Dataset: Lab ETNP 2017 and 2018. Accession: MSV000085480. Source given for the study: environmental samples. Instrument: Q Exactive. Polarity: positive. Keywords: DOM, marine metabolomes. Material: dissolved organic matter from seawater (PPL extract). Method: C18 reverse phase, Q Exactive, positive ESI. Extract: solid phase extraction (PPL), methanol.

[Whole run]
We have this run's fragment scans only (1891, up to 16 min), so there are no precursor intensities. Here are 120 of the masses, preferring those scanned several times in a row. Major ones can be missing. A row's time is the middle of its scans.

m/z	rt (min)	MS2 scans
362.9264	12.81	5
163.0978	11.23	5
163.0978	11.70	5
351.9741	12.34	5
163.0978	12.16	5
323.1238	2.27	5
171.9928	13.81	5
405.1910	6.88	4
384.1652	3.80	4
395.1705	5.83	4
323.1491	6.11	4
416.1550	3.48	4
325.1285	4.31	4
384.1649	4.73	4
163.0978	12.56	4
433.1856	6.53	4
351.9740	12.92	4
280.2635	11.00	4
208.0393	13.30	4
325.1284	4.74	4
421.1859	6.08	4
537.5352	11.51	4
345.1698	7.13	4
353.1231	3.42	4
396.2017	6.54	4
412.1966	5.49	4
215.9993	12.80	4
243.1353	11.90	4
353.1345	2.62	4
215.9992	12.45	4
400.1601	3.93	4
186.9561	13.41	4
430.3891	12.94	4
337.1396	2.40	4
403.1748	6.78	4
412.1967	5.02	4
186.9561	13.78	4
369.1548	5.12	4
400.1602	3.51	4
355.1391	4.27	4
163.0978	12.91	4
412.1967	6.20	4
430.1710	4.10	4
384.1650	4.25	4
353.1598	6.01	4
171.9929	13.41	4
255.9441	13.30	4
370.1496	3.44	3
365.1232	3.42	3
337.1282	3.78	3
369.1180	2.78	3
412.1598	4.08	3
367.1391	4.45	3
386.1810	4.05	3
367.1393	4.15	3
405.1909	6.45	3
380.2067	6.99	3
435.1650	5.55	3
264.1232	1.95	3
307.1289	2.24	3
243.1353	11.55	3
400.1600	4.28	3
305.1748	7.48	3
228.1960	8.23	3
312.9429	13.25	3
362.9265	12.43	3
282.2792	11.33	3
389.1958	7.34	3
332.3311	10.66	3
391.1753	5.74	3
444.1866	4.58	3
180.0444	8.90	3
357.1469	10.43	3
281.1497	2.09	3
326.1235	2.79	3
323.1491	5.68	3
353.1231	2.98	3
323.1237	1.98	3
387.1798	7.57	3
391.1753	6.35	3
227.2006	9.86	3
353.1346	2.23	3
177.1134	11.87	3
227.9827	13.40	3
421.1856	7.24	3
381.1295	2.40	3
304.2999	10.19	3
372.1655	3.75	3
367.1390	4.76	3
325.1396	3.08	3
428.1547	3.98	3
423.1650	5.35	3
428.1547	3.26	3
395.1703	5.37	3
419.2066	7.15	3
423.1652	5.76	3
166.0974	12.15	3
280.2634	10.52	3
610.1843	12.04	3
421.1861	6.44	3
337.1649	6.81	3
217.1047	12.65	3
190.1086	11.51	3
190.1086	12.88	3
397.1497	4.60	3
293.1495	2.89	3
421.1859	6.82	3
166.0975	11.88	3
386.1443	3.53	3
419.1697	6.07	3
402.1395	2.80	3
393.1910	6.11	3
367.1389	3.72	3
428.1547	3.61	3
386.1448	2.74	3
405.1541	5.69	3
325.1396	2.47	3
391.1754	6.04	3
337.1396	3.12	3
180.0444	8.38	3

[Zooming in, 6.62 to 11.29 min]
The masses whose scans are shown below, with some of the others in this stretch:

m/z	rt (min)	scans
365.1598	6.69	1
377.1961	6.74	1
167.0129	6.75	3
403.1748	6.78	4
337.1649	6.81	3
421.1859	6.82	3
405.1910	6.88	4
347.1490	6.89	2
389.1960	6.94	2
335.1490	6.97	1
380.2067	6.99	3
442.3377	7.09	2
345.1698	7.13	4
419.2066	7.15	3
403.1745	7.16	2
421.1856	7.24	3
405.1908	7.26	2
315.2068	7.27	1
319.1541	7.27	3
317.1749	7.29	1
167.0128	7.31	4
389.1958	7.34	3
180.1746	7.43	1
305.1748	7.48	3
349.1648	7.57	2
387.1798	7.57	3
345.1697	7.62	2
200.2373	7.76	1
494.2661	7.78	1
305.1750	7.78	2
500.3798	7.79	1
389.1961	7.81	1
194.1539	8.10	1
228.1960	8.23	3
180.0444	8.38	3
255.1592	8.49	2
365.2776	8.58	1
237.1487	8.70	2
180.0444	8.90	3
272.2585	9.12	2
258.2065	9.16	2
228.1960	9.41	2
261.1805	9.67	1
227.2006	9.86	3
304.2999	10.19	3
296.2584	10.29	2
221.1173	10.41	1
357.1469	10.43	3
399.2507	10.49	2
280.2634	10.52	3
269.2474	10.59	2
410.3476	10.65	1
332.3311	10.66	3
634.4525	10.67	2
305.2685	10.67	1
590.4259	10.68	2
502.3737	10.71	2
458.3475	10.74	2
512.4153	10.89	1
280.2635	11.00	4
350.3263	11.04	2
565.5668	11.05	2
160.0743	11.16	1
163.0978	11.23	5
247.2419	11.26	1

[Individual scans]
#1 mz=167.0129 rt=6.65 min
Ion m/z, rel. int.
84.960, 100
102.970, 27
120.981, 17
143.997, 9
Reads as inorganic or metal-containing ion. Confidence 0.80.

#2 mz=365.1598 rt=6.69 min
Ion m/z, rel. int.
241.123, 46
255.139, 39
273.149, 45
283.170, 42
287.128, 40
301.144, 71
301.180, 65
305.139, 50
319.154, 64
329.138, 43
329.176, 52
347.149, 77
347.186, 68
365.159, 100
Ion C19H25O7+, likely [M+H]+ of C19H24O7; structure open. Confidence 0.87.
Fragment ions: 365.159 C19H25O7+ (precursor); 347.149 C19H23O6+ (H2O lost); 329.138 C19H21O5+ (2 H2O lost); 319.154 C18H23O5+ (CH2O2 lost); 305.139 C17H21O5+ (C2H4O2 lost); 301.144 C18H21O4+ (CH2O2 + H2O lost); 287.128 C17H19O4+ (C2H6O3 lost); 273.149 C17H21O3+ (C2H4O4 lost); 255.139 C17H19O2+; 241.123 C16H17O2+

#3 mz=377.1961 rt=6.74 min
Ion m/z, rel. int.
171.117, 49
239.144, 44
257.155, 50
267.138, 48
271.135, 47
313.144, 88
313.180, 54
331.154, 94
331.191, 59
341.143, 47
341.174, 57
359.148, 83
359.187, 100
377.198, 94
Ion C21H29O6+, likely [M+H]+ of C21H28O6; structure open. Confidence 0.87.
Fragment ions: 377.198 C21H29O6+ (precursor); 331.191 C20H27O4+ (CH2O2 lost); 331.154 C19H23O5+ (C2H6O lost); 313.180 C20H25O3+ (CH2O2 + H2O lost); 313.144 C19H21O4+; 267.138 C18H19O2+; 239.144 C17H19O+; 171.117 C13H15+

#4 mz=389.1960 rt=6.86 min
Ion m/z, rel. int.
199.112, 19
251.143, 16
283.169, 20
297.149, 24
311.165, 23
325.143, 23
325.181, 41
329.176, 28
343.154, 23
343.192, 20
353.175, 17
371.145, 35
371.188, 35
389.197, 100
Ion C22H29O6+, likely [M+H]+ of C22H28O6; structure open. Confidence 0.74.
Fragment ions: 389.197 C22H29O6+ (precursor); 353.175 C22H25O4+ (2 H2O lost); 343.154 C20H23O5+ (C2H6O lost); 325.181 C21H25O3+ (CH2O2 + H2O lost); 325.143 C20H21O4+; 311.165 C20H23O3+ (C2H6O3 lost); 297.149 C19H21O3+ (C3H8O3 lost); 283.169 C19H23O2+; 251.143 C18H19O+; 199.112 C14H15O+

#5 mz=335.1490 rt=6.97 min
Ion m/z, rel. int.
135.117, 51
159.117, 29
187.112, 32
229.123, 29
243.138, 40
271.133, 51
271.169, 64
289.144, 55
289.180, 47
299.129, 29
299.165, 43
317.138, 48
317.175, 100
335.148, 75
Composition C18H23O6+; not identified further. Confidence 0.99.
Fragment ions: 335.148 C18H23O6+ (precursor); 317.138 C18H21O5+ (H2O lost); 299.129 C18H19O4+ (2 H2O lost); 289.144 C17H21O4+ (CH2O2 lost); 271.133 C17H19O3+ (CH2O2 + H2O lost); 243.138 C16H19O2+ (C2H4O4 lost); 229.123 C15H17O2+; 187.112 C13H15O+; 159.117 C12H15+; 135.117 C10H15+

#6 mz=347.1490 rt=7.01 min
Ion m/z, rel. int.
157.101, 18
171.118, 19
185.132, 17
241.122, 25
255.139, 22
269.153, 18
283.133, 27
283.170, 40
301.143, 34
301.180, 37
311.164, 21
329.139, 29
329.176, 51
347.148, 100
Ion C19H23O6+, likely [M+H]+ of C19H22O6; structure open. Confidence 0.92.
Fragment ions: 347.148 C19H23O6+ (precursor); 329.139 C19H21O5+ (H2O lost); 301.143 C18H21O4+ (CH2O2 lost); 283.133 C18H19O3+ (CH2O2 + H2O lost); 269.153 C18H21O2+ (CH2O4 lost); 255.139 C17H19O2+ (C2H4O4 lost); 241.122 C16H17O2+; 185.132 C14H17+; 171.118 C13H15+; 157.101 C12H13+

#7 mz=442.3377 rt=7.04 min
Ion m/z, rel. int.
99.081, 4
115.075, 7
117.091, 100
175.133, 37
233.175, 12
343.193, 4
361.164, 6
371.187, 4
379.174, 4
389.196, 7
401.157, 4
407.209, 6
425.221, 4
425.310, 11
Likely PPG (7), CC(O)COC(C)COC(C)COC(C)COC(C)COC(C)COC(C)CO (C21H44O8, [M+NH4]+). Confidence 0.72.
Fragment ions: 425.310 C21H45O8+ (NH3 lost); 233.175 C12H25O4+; 175.133 C9H19O3+; 117.091 C6H13O2+; 115.075 C6H11O2+; 99.081 C6H11O+
Candidates for C21H44O8 [M+NH4]+, with the chance of each: PPG (7), CC(O)COC(C)COC(C)COC(C)COC(C)COC(C)COC(C)CO: 72%; CC(O)COCC(C)OCC(C)OCC(C)OCC(C)OCC(C)OCC(C)O: 4%; other: 24%

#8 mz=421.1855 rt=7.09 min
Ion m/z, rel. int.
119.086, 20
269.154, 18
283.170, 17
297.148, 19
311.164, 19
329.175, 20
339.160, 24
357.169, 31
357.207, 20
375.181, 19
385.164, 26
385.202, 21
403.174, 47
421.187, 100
Ion C22H29O8+, likely [M+H]+ of C22H28O8; structure open. Confidence 0.85.
Fragment ions: 421.187 C22H29O8+ (precursor); 385.164 C22H25O6+ (2 H2O lost); 375.181 C21H27O6+ (CH2O2 lost); 357.169 C21H25O5+ (CH2O2 + H2O lost); 339.160 C21H23O4+; 329.175 C20H25O4+ (C2H4O4 lost); 311.164 C20H23O3+; 297.148 C19H21O3+; 283.170 C19H23O2+; 269.154 C18H21O2+; 119.086 C9H11+
Candidates for C22H28O8 [M+H]+, with the chance of each: CC1CC12C(=O)C1=C(C(=O)C2O)C2(C)CCCC(C)(CC(=O)O)C2C(O)C1OC=O: 10%; other: 90%

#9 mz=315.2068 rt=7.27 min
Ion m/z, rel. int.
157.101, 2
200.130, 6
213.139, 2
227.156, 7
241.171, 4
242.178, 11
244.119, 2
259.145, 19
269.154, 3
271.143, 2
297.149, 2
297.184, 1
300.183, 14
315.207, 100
Best ion formula, uncertain: C19H27N2O2+. Confidence 0.52.
Fragment ions: 315.207 C19H27N2O2+ (precursor); 300.183 C18H24N2O2+•; 269.154 C18H21O2+ (CH6N2 lost); 259.145 C15H19N2O2+ (C4H8 lost); 242.178 C16H22N2+•; 213.139 C14H17N2+; 200.130 C13H16N2+•; 157.101 C12H13+

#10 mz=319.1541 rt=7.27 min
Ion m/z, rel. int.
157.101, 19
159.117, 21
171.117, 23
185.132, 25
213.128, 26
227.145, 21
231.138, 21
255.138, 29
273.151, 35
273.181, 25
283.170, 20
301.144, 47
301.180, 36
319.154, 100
Ion C18H23O5+, likely [M+H]+ of C18H22O5; structure open. Confidence 0.86.
Fragment ions: 319.154 C18H23O5+ (precursor); 301.144 C18H21O4+ (H2O lost); 255.138 C17H19O2+ (CH2O2 + H2O lost); 231.138 C15H19O2+ (C3H4O3 lost); 213.128 C15H17O+; 185.132 C14H17+; 171.117 C13H15+; 159.117 C12H15+; 157.101 C12H13+

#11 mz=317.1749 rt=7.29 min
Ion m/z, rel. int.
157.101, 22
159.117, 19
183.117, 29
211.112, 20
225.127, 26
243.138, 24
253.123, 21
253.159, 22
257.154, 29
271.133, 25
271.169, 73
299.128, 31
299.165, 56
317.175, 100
Ion C19H25O4+, likely [M+H]+ of C19H24O4; structure open. Confidence 0.73.
Fragment ions: 317.175 C19H25O4+ (precursor); 299.165 C19H23O3+ (H2O lost); 271.169 C18H23O2+ (CH2O2 lost); 271.133 C17H19O3+ (C2H6O lost); 257.154 C17H21O2+ (C2H4O2 lost); 253.159 C18H21O+ (CH2O2 + H2O lost); 253.123 C17H17O2+; 243.138 C16H19O2+ (C3H6O2 lost); 225.127 C16H17O+ (C3H8O3 lost); 211.112 C15H15O+; 183.117 C14H15+; 159.117 C12H15+; 157.101 C12H13+

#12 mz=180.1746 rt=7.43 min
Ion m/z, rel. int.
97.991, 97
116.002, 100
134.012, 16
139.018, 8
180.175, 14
Composition C12H22N+; not identified further. A better scan would help confirm this. Much of the strong signal is not assigned to this ion.

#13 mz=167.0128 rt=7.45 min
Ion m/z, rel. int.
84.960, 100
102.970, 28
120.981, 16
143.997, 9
Reads as inorganic or metal-containing ion. Confidence 0.80.

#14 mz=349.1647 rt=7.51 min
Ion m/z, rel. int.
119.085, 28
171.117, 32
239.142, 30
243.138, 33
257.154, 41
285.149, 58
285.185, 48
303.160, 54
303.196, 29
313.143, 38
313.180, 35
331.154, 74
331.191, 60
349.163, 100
Ion C19H25O6+, likely [M+H]+ of C19H24O6; structure open. Confidence 0.88.
Fragment ions: 349.163 C19H25O6+ (precursor); 331.154 C19H23O5+ (H2O lost); 313.143 C19H21O4+ (2 H2O lost); 303.160 C18H23O4+ (CH2O2 lost); 285.149 C18H21O3+ (CH2O2 + H2O lost); 257.154 C17H21O2+ (C2H4O4 lost); 243.138 C16H19O2+; 239.142 C17H19O+; 171.117 C13H15+; 119.085 C9H11+

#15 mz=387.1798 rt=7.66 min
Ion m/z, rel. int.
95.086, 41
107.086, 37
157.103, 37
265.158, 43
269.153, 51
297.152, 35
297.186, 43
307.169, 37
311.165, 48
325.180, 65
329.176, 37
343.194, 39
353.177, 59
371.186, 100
Best ion formula, uncertain: C22H27O6+. Confidence 0.74.
Fragment ions: 329.176 C20H25O4+ (C2H2O2 lost); 325.180 C21H25O3+ (CH2O3 lost); 311.165 C20H23O3+ (C2H4O3 lost); 307.169 C21H23O2+ (CH4O4 lost); 269.153 C18H21O2+; 265.158 C19H21O+; 107.086 C8H11+; 95.086 C7H11+

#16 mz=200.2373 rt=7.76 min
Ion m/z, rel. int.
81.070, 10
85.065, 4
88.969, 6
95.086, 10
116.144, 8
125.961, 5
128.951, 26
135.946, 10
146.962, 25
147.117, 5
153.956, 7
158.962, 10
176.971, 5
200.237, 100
Best ion formula, uncertain: C13H30N+. The call may need more than this one scan.

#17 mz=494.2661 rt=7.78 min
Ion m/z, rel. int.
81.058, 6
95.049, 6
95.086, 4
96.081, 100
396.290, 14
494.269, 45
Neutral losses: H3PO4 to 396.290. By mass alone: 96.081 C6H10N+, 95.049 C6H7O+.

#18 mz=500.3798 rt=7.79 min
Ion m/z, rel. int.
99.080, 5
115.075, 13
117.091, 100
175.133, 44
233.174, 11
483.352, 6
Likely PPG (8), CC(O)COC(C)COC(C)COC(C)COC(C)COC(C)COC(C)COC(C)CO (C24H50O9, [M+NH4]+). Confidence 0.77. Likely class: Organooxygen compounds.
Fragment ions: 483.352 C24H51O9+ (NH3 lost); 233.174 C12H25O4+; 175.133 C9H19O3+; 117.091 C6H13O2+; 115.075 C6H11O2+; 99.080 C6H11O+
Candidates for C24H50O9 [M+NH4]+, with the chance of each: PPG (8), CC(O)COC(C)COC(C)COC(C)COC(C)COC(C)COC(C)COC(C)CO: 77%; OCCCOCCCOCCCOCCCOCCCOCCCOCCCOCCCO: 5%; CC(O)COC(C)COC(C)COC(C)COCC(C)OCC(C)OCC(C)OCC(C)O: 4%; other: 14%

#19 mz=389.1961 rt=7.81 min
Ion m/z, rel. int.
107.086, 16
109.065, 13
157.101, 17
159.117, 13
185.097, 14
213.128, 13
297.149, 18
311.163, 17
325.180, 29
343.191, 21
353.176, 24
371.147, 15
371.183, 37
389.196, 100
Composition C22H29O6+; not identified further. Confidence 0.99.
Fragment ions: 389.196 C22H29O6+ (precursor); 353.176 C22H25O4+ (2 H2O lost); 343.191 C21H27O4+ (CH2O2 lost); 325.180 C21H25O3+ (CH2O2 + H2O lost); 297.149 C19H21O3+ (C3H8O3 lost); 213.128 C15H17O+; 185.097 C13H13O+; 159.117 C12H15+; 157.101 C12H13+; 109.065 C7H9O+; 107.086 C8H11+

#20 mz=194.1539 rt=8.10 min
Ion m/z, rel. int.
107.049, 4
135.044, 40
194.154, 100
Best ion formula, uncertain: C12H20NO+.

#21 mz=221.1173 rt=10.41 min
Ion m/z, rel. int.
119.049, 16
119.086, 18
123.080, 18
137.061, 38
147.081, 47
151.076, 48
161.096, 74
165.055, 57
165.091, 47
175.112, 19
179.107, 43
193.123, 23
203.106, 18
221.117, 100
Composition C13H17O3+; not identified further. A better scan would help confirm this. Confidence 0.98.
Fragment ions: 221.117 C13H17O3+ (precursor); 203.106 C13H15O2+ (H2O lost); 193.123 C12H17O2+ (CO lost); 179.107 C11H15O2+ (C2H2O lost); 175.112 C12H15O+ (CH2O2 lost); 165.091 C10H13O2+ (C3H4O lost); 165.055 C9H9O3+ (C4H8 lost); 161.096 C11H13O+ (C2H4O2 lost); 151.076 C9H11O2+ (C4H6O lost); 147.081 C10H11O+ (C3H6O2 lost); 137.061 C8H9O2+ (C5H8O lost); 123.080 C8H11O+ (C5H6O2 lost); 119.086 C9H11+; 119.049 C8H7O+

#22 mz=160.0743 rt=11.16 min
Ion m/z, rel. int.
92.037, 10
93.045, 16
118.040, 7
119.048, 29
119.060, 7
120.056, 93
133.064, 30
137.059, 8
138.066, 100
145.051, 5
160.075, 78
Neutral losses: HCN to 133.064. By mass alone: 120.056 C6H6N3+, 119.060 C7H7N2+, 118.040 C6H4N3+, 93.045 C5H5N2+.

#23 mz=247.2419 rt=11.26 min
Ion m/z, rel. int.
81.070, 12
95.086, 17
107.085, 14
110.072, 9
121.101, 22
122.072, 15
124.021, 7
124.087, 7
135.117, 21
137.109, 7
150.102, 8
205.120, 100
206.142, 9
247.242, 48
Composition C18H31+; not identified further. May be an in-source fragment.

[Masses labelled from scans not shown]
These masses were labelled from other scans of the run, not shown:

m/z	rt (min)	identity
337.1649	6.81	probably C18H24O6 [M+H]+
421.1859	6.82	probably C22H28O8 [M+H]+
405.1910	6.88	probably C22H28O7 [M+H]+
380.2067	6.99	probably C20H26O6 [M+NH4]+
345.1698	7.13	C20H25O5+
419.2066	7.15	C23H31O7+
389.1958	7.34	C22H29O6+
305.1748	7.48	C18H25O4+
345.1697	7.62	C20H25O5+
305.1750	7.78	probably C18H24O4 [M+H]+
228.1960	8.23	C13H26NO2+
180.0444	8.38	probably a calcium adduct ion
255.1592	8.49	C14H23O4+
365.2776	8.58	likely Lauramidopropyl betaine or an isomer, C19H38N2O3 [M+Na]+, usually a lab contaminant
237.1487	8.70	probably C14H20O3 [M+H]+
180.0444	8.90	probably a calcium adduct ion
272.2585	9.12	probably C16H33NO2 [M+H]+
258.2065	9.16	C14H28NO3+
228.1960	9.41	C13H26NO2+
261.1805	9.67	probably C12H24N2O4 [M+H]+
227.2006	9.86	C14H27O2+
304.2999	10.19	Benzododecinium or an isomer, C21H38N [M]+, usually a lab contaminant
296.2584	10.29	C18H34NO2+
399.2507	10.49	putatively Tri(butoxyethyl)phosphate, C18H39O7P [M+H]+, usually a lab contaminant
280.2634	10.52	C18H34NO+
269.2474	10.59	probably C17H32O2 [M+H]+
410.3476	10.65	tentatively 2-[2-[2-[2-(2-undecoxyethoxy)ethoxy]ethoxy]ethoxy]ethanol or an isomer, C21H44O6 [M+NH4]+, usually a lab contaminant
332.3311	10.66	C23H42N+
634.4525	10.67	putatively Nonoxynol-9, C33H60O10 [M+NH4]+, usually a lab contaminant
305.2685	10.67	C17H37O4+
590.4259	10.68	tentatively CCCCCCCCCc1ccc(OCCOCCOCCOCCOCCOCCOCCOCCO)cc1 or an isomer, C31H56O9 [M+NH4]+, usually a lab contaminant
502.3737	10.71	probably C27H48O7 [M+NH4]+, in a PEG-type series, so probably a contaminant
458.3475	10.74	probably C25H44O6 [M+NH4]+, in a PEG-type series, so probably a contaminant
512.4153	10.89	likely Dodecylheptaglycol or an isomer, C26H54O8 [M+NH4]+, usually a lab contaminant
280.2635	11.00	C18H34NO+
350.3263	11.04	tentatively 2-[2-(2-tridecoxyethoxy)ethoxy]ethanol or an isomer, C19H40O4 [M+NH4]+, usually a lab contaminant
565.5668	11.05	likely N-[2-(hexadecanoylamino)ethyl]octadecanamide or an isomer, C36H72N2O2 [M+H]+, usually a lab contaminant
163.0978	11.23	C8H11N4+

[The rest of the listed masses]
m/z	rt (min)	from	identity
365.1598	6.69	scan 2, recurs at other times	probably C19H24O7 [M+H]+ (perhaps background, or a peak's tail)
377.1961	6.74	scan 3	probably C21H28O6 [M+H]+
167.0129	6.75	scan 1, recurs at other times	probably an inorganic or metal-containing ion (perhaps background, or a peak's tail)
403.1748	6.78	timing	probably [M+H-H2O]+ of the molecule that gives 421.1859 (C22H28O8)
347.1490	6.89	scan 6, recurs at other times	probably C19H22O6 [M+H]+ (perhaps background, or a peak's tail)
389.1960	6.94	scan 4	probably C22H28O6 [M+H]+
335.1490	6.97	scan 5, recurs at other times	C18H23O6+ (perhaps background, or a peak's tail)
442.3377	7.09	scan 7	likely PPG (7), C21H44O8 [M+NH4]+, usually a lab contaminant
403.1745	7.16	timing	probably [M+H-H2O]+ of the molecule that gives 421.1856 (C22H28O8)
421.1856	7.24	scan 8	probably C22H28O8 [M+H]+
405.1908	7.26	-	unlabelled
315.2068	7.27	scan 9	tentatively C19H27N2O2+
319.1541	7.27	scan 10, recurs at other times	probably C18H22O5 [M+H]+ (perhaps background, or a peak's tail)
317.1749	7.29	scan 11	probably C19H24O4 [M+H]+
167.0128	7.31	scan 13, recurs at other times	probably an inorganic or metal-containing ion (perhaps background, or a peak's tail)
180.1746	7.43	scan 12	probably C12H22N+ (the spectrum may be mixed)
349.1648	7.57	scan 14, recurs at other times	probably C19H24O6 [M+H]+ (perhaps background, or a peak's tail)
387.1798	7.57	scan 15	tentatively C22H27O6+
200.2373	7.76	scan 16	tentatively C13H30N+
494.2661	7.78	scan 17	unlabelled
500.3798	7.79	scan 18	likely PPG (8), C24H50O9 [M+NH4]+, usually a lab contaminant
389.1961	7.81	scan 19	C22H29O6+
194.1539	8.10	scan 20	tentatively C12H20NO+
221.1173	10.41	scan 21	probably C13H17O3+
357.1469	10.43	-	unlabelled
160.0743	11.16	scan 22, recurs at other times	unlabelled (perhaps background, or a peak's tail)
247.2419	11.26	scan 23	probably C18H31+

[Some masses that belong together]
- At 6.82 min, 2 masses probably come from one molecule, C22H28O8: 421.1859 [M+H]+ and 403.1748 [M+H-H2O]+.
- At 7.24 min, 2 masses probably come from one molecule, C22H28O8: 421.1856 [M+H]+ and 403.1745 [M+H-H2O]+.